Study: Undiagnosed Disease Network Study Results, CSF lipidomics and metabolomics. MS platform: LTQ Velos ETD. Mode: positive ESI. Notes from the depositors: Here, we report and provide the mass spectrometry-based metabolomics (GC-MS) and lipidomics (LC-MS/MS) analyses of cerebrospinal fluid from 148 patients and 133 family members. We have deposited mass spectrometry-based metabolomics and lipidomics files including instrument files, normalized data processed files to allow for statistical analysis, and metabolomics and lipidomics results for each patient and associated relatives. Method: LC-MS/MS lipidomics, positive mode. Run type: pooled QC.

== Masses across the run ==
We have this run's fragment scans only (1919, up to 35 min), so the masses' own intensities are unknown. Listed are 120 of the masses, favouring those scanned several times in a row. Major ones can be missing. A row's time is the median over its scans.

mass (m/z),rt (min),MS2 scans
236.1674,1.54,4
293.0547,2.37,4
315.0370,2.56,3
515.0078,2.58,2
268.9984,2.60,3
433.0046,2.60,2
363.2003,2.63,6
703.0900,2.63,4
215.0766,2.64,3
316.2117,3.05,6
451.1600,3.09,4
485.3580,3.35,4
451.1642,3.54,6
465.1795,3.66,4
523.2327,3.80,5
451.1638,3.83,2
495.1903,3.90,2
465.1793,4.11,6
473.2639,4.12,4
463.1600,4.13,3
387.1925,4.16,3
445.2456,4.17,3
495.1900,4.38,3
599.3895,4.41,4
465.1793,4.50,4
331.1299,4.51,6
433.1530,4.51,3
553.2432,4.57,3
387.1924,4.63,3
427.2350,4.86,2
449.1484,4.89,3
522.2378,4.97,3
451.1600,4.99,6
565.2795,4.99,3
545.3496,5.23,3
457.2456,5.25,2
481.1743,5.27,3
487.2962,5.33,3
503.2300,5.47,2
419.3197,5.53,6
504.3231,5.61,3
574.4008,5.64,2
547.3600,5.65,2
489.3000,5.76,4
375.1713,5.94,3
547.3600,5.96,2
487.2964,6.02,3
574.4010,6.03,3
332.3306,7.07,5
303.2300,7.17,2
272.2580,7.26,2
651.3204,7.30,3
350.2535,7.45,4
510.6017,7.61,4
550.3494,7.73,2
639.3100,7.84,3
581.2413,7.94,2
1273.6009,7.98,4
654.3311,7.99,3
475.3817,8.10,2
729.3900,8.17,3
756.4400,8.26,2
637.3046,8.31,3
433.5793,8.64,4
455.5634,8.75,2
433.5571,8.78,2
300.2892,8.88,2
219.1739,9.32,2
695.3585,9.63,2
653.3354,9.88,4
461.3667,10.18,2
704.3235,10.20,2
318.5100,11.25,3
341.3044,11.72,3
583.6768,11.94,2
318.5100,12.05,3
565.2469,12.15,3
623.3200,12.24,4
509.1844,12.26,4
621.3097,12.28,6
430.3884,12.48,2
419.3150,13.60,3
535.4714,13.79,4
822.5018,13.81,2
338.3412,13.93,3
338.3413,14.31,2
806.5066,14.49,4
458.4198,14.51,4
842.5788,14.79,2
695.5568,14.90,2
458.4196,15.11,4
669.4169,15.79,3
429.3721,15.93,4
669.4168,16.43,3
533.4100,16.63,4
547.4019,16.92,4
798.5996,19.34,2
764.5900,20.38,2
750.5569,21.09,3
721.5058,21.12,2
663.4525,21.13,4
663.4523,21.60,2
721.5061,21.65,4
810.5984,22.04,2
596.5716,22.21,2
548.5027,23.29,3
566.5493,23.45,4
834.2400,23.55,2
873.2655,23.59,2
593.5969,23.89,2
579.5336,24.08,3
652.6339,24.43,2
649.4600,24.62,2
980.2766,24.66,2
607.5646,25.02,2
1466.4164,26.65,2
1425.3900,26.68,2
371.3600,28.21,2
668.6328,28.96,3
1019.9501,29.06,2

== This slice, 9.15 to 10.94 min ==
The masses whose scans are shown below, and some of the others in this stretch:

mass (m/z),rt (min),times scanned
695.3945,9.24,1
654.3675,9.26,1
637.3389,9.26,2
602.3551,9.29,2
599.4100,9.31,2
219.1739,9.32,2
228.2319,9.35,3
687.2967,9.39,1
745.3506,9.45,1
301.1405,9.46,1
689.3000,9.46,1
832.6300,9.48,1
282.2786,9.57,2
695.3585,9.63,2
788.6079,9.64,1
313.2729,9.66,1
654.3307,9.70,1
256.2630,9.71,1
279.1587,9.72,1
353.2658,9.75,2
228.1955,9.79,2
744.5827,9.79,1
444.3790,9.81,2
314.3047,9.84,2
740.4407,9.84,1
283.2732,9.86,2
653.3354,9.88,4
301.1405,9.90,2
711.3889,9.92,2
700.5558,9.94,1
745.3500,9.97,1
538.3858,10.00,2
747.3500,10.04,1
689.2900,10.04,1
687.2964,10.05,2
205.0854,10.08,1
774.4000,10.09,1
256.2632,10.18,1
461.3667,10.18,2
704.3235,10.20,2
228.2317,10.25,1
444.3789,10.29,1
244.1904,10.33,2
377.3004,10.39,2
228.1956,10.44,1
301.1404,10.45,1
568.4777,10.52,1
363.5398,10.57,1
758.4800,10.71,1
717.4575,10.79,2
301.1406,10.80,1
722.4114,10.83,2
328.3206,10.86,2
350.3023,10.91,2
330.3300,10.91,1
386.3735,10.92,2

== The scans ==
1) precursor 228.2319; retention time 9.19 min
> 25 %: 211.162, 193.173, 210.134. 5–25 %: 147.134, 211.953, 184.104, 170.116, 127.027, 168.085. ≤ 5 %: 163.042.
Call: Best ion formula, uncertain: C14H30NO+. A better scan would help confirm this. Much of the strong signal is not assigned to this ion.

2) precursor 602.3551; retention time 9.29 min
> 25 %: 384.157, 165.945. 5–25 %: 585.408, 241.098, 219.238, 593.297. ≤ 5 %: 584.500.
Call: [M+Na]+ of C34H49N3O5, probably Cn1c(=O)n(Cc2cc(C(C)(C)C)c(O)c(C(C)(C)C)c2)c(=O)n(Cc2cc(C(C)(C)C)c(O)c(C(C)(C)C)c2)c1=O. Confidence 0.73. Likely class: Benzene and substituted derivatives. A better scan would help confirm this.
Chance of each structure for C34H49N3O5 [M+Na]+:
- Cn1c(=O)n(Cc2cc(C(C)(C)C)c(O)c(C(C)(C)C)c2)c(=O)n(Cc2cc(C(C)(C)C)c(O)c(C(C)(C)C)c2)c1=O, p=73%
- something else, p=27%
Assigned peaks:
- 384.157 = C23H23NNaO3+

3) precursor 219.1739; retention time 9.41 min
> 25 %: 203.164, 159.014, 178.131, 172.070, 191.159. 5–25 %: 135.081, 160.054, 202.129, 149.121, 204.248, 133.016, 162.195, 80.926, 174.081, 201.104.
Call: Best ion formula, uncertain: C15H23O+. A better scan would help confirm this. Much of the strong signal is not assigned to this ion.

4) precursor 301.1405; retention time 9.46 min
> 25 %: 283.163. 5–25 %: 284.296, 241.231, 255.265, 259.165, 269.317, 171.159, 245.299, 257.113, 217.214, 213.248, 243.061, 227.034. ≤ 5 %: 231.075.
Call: The ion is C16H22NaO4+. Another ion of the same compound would help confirm this.

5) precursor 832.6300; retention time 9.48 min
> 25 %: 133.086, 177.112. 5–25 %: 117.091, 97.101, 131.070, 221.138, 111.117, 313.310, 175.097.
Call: [M+NH4]+ of C42H86O14; a weak lead is CCCCCCCCCCCCCCCCOCCOCCOCCOCCOCCOCCOCCOCCOCCOCCOCCOCCOCCO or something close to it. Confidence 0.56.
Assigned peaks:
- 97.101 = C7H13+
- 111.117 = C8H15+
- 117.091 = C6H13O2+
- 131.070 = C6H11O3+
- 133.086 = C6H13O3+
- 175.097 = C8H15O4+
- 177.112 = C8H17O4+
- 221.138 = C10H21O5+
- 313.310 = C20H41O2+

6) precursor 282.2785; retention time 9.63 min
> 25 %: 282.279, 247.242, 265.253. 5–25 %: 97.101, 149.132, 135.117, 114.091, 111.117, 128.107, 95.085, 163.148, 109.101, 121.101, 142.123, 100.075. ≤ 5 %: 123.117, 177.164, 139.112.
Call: A weak lead: FA 18:1 amide, C18H35NO, [M+H]+. Confidence 0.53.
Assigned peaks:
- 95.085 = C7H11+ loss of C11H25NO
- 97.101 = C7H13+ loss of C11H23NO
- 100.075 = C5H10NO+ loss of C13H26
- 109.101 = C8H13+ loss of C10H23NO
- 111.117 = C8H15+ loss of C10H21NO
- 114.091 = C6H12NO+ loss of C12H24
- 121.101 = C9H13+
- 123.117 = C9H15+ loss of C9H21NO
- 128.107 = C7H14NO+ loss of C11H22
- 135.117 = C10H15+
- 139.112 = C9H15O+ loss of C9H21N
- 142.123 = C8H16NO+ loss of C10H20
- 149.132 = C11H17+
- 247.242 = C18H31+ loss of H2O + NH3
- 265.253 = C18H33O+ loss of NH3
- 282.279 = C18H36NO+ (precursor)

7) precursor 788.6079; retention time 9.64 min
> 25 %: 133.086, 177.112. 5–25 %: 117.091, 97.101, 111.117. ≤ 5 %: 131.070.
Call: [M+NH4]+ of C40H82O13; a weak lead is CCCCCCCCCCCCCCCCOCCOCCOCCOCCOCCOCCOCCOCCOCCOCCOCCOCCO or something close to it. Confidence 0.58. Likely class: Organooxygen compounds.
Assigned peaks:
- 97.101 = C7H13+
- 111.117 = C8H15+
- 117.091 = C6H13O2+
- 131.070 = C6H11O3+
- 133.086 = C6H13O3+
- 177.112 = C8H17O4+

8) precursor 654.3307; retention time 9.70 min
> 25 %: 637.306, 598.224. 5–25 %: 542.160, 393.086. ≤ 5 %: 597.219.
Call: Best ion formula, uncertain: C33H54NO8P2+. This spectrum alone may not be enough to confirm it. Confidence 0.68.
Chance of each structure for C33H50O8P2 [M+NH4]+:
- CC(C)(C)c1ccc(OP2(=O)OCC3(CO2)COP(=O)(Oc2ccc(C(C)(C)C)cc2C(C)(C)C)OC3)c(C(C)(C)C)c1, p=34%
- something else, p=66%
Assigned peaks:
- 393.086 = C15H23O8P2+
- 637.306 = C33H51O8P2+ loss of NH3

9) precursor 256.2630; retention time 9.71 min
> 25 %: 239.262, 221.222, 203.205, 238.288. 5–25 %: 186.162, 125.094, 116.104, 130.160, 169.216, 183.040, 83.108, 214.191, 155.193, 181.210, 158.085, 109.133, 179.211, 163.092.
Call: Best ion formula, uncertain: C16H34NO+.

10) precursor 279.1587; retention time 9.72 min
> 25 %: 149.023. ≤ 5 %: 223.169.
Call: C16H23O4+; most likely C16H22O4 as [M+H]+. No structure assigned. Confidence 0.77. Likely class: Benzene and substituted derivatives.
Chance of each structure for C16H22O4 [M+H]+:
- Dibutyl phthalate, CCCCOC(=O)c1ccccc1C(=O)OCCCC, p=27%
- Diisobutyl phthalate, CC(C)COC(=O)c1ccccc1C(=O)OCC(C)C, p=6%
- Octyl hydrogen phthalate, CCCCCCCCOC(=O)c1ccccc1C(=O)O, p=5%
- something else, p=62%
Assigned peaks:
- 149.023 = C8H5O3+ loss of C8H18O
- 223.169 = C14H23O2+ loss of C2O2

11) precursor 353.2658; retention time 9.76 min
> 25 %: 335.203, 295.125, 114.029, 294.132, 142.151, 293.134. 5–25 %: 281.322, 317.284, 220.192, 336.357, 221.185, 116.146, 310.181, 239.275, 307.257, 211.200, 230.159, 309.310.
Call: Best ion formula, uncertain: C19H38NaO4+. Another ion of the same compound would help confirm this.

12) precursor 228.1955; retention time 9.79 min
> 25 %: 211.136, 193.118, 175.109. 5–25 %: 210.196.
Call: The ion is C13H26NO2+. A better scan would help confirm this. Much of the strong signal is not assigned to this ion.

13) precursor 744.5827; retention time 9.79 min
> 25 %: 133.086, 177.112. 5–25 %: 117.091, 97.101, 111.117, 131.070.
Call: [M+NH4]+ of C38H78O12; a weak lead is CCCCCCCCCCCCCCCCOCCOCCOCCOCCOCCOCCOCCOCCOCCOCCOCCO or something close to it. Confidence 0.62.
Assigned peaks:
- 97.101 = C7H13+
- 111.117 = C8H15+
- 117.091 = C6H13O2+
- 131.070 = C6H11O3+
- 133.086 = C6H13O3+
- 177.112 = C8H17O4+

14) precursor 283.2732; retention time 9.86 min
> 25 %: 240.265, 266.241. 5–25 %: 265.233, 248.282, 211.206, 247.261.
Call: Best ion formula, uncertain: C17H35N2O+. A better scan would help confirm this. Much of the strong signal is not assigned to this ion.

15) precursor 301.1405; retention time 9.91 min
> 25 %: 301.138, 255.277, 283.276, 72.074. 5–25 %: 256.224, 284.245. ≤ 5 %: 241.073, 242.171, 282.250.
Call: The ion is C16H22NaO4+. Another ion of the same compound would help confirm this.

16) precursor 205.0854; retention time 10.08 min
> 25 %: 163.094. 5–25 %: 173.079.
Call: Best ion formula, uncertain: C12H13O3+. Much of the strong signal is not assigned to this ion.

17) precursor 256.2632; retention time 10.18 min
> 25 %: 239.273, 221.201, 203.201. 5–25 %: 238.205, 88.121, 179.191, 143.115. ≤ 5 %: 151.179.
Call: Best ion formula, uncertain: C16H34NO+. A better scan would help confirm this. Much of the strong signal is not assigned to this ion.

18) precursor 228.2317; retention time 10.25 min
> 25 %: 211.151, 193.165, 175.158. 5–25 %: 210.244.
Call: Best ion formula, uncertain: C14H30NO+. A better scan would help confirm this. Much of the strong signal is not assigned to this ion.

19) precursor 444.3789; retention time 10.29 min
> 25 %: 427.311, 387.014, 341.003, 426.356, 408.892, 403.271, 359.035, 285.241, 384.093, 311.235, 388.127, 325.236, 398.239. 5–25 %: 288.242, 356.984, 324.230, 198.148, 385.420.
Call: Likely siloxane background ion. A better scan would help confirm this. Confidence 0.93.

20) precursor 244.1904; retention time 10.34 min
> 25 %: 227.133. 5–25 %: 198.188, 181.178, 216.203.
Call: Best ion formula, uncertain: C13H26NO3+. A better scan would help confirm this. Much of the strong signal is not assigned to this ion.

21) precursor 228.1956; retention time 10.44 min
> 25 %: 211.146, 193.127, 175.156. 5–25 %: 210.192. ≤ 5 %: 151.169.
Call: Best ion formula, uncertain: C13H26NO2+. Much of the strong signal is not assigned to this ion.

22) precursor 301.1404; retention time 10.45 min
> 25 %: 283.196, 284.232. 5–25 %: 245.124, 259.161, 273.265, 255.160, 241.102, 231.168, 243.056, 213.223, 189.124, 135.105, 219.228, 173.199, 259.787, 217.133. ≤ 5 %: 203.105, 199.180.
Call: The ion is C16H22NaO4+. Another ion of the same compound would help confirm this.

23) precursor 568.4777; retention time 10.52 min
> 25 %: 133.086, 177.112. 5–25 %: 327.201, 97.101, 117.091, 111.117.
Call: [M+NH4]+ of C30H62O8; a weak lead is CCCCCCCCCCCCCCCCOCCOCCOCCOCCOCCOCCOCCO or something close to it. Confidence 0.64. Likely class: Organooxygen compounds.
Assigned peaks:
- 97.101 = C7H13+
- 111.117 = C8H15+
- 117.091 = C6H13O2+
- 327.201 = C14H31O8+

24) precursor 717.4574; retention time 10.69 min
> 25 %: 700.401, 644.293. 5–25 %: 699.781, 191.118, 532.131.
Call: Best ion formula, uncertain: C42H61N4O6+. A better scan would help confirm this. Much of the strong signal is not assigned to this ion.

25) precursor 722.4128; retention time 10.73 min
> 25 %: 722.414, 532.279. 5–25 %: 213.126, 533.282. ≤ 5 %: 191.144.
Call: Tentatively Antioxidant TH-1790, Cc1cc(C(C)(C)C)c(O)c(C)c1Cn1c(=O)n(Cc2c(C)cc(C(C)(C)C)c(O)c2C)c(=O)n(Cc2c(C)cc(C(C)(C)C)c(O)c2C)c1=O (C42H57N3O6, [M+Na]+). Confidence 0.56. Likely class: Benzene and substituted derivatives.
Chance of each structure for C42H57N3O6 [M+Na]+:
- Antioxidant TH-1790, Cc1cc(C(C)(C)C)c(O)c(C)c1Cn1c(=O)n(Cc2c(C)cc(C(C)(C)C)c(O)c2C)c(=O)n(Cc2c(C)cc(C(C)(C)C)c(O)c2C)c1=O, p=56%
- CCc1cc(Cn2c(=O)n(Cc3cc(CC)c(O)c(C(C)(C)C)c3)c(=O)n(Cc3cc(CC)c(O)c(C(C)(C)C)c3)c2=O)cc(C(C)(C)C)c1O, p=4%
- CC(C)c1cc(Cn2c(=O)n(Cc3cc(C(C)C)c(O)c(C(C)C)c3)c(=O)n(Cc3cc(C(C)C)c(O)c(C(C)C)c3)c2=O)cc(C(C)C)c1O, p=4%
- something else, p=36%
Assigned peaks:
- 191.144 = C13H19O+
- 213.126 = C13H18NaO+
- 722.414 = C42H57N3NaO6+ (precursor)

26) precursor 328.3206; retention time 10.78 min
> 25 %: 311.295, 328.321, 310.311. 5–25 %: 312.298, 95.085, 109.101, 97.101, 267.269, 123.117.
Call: [M+H]+ of C20H41NO2; probably NAE 18:0, CCCCCCCCCCCCCCCCCC(=O)NCCO or a near isomer. Confidence 0.70. Likely class: Organonitrogen compounds.
Assigned peaks:
- 95.085 = C7H11+
- 97.101 = C7H13+
- 109.101 = C8H13+
- 123.117 = C9H15+
- 267.269 = C18H35O+ loss of C2H7NO
- 310.311 = C20H40NO+ loss of H2O
- 311.295 = C20H39O2+ loss of NH3
- 328.321 = C20H42NO2+ (precursor)

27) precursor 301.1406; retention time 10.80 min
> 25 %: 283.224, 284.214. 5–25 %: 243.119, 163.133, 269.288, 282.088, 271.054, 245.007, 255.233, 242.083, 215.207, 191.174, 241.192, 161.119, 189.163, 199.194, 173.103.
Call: The ion is C16H22NaO4+. Another ion of the same compound would help confirm this.

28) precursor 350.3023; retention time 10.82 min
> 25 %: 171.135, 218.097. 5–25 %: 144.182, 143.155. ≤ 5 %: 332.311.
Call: Elutes with scan 26, and the two masses fit one molecule, C20H41NO2, as [M+H]+ there and [M+Na]+ here. That would make the ion C20H41NNaO2+.

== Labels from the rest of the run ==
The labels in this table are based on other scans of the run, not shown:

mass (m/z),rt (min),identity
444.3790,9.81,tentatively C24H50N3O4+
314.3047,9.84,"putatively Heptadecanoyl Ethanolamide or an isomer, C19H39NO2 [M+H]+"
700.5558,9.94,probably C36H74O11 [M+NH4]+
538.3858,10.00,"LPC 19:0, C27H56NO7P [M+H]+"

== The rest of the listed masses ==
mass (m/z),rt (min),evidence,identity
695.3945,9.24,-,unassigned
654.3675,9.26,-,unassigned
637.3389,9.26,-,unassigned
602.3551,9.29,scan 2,"likely Cn1c(=O)n(Cc2cc(C(C)(C)C)c(O)c(C(C)(C)C)c2)c(=O)n(Cc2cc(C(C)(C)C)c(O)c(C(C)(C)C)c2)c1=O, C34H49N3O5 [M+Na]+, usually a lab contaminant"
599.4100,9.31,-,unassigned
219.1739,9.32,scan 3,tentatively C15H23O+ (the spectrum may be mixed)
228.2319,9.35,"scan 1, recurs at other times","tentatively C14H30NO+ (the spectrum may be mixed) (perhaps background, or a peak's tail)"
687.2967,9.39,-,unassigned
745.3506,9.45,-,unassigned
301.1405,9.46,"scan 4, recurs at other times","probably C16H22NaO4+ (perhaps background, or a peak's tail)"
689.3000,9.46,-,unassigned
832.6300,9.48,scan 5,"tentatively CCCCCCCCCCCCCCCCOCCOCCOCCOCCOCCOCCOCCOCCOCCOCCOCCOCCOCCO or an isomer, C42H86O14 [M+NH4]+, usually a lab contaminant"
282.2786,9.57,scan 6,"tentatively FA 18:1 amide, C18H35NO [M+H]+, usually a lab contaminant"
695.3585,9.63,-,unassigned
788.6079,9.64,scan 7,"tentatively CCCCCCCCCCCCCCCCOCCOCCOCCOCCOCCOCCOCCOCCOCCOCCOCCOCCO or an isomer, C40H82O13 [M+NH4]+, usually a lab contaminant"
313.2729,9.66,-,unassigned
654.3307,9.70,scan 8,tentatively C33H54NO8P2+
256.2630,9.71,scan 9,tentatively C16H34NO+
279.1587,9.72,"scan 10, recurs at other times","probably C16H22O4 [M+H]+ (perhaps background, or a peak's tail)"
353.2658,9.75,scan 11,tentatively C19H38NaO4+
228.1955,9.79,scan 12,probably C13H26NO2+ (the spectrum may be mixed)
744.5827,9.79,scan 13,"tentatively CCCCCCCCCCCCCCCCOCCOCCOCCOCCOCCOCCOCCOCCOCCOCCOCCO or an isomer, C38H78O12 [M+NH4]+, usually a lab contaminant"
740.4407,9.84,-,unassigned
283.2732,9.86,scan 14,tentatively C17H35N2O+ (the spectrum may be mixed)
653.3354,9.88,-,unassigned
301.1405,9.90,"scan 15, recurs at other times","probably C16H22NaO4+ (perhaps background, or a peak's tail)"
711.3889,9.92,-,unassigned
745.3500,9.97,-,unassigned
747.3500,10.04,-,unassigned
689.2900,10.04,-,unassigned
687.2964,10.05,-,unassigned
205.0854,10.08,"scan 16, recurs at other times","tentatively C12H13O3+ (the spectrum may be mixed) (perhaps background, or a peak's tail)"
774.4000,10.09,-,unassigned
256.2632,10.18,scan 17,tentatively C16H34NO+ (the spectrum may be mixed)
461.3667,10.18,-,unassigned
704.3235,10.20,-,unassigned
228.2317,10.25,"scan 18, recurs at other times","tentatively C14H30NO+ (the spectrum may be mixed) (perhaps background, or a peak's tail)"
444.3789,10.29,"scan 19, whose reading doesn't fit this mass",unassigned
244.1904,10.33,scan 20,tentatively C13H26NO3+ (the spectrum may be mixed)
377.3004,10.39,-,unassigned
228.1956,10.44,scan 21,tentatively C13H26NO2+ (the spectrum may be mixed)
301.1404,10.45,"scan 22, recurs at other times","probably C16H22NaO4+ (perhaps background, or a peak's tail)"
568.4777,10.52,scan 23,"tentatively CCCCCCCCCCCCCCCCOCCOCCOCCOCCOCCOCCOCCO or an isomer, C30H62O8 [M+NH4]+, usually a lab contaminant"
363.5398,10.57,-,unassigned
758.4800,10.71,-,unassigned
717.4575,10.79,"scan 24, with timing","probably [M+NH4]+ of the molecule that gives 722.4114 (tentatively Antioxidant TH-1790), usually a lab contaminant"
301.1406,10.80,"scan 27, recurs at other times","probably C16H22NaO4+ (perhaps background, or a peak's tail)"
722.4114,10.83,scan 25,"tentatively Antioxidant TH-1790, C42H57N3O6 [M+Na]+, usually a lab contaminant"
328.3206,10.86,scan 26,"likely NAE 18:0 or an isomer, C20H41NO2 [M+H]+"
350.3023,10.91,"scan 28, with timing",probably [M+Na]+ of the molecule that gives 328.3206 (likely NAE 18:0 or an isomer)
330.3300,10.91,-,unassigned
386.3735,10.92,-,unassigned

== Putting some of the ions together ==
- At 10.83 min, 2 masses probably come from one molecule, tentatively Antioxidant TH-1790 (C42H57N3O6), usually a lab contaminant: 722.4114 [M+Na]+ and 717.4575 [M+NH4]+.
- At 10.86 min, 2 masses probably come from one molecule, likely NAE 18:0 or an isomer (C20H41NO2): 328.3206 [M+H]+ and 350.3023 [M+Na]+.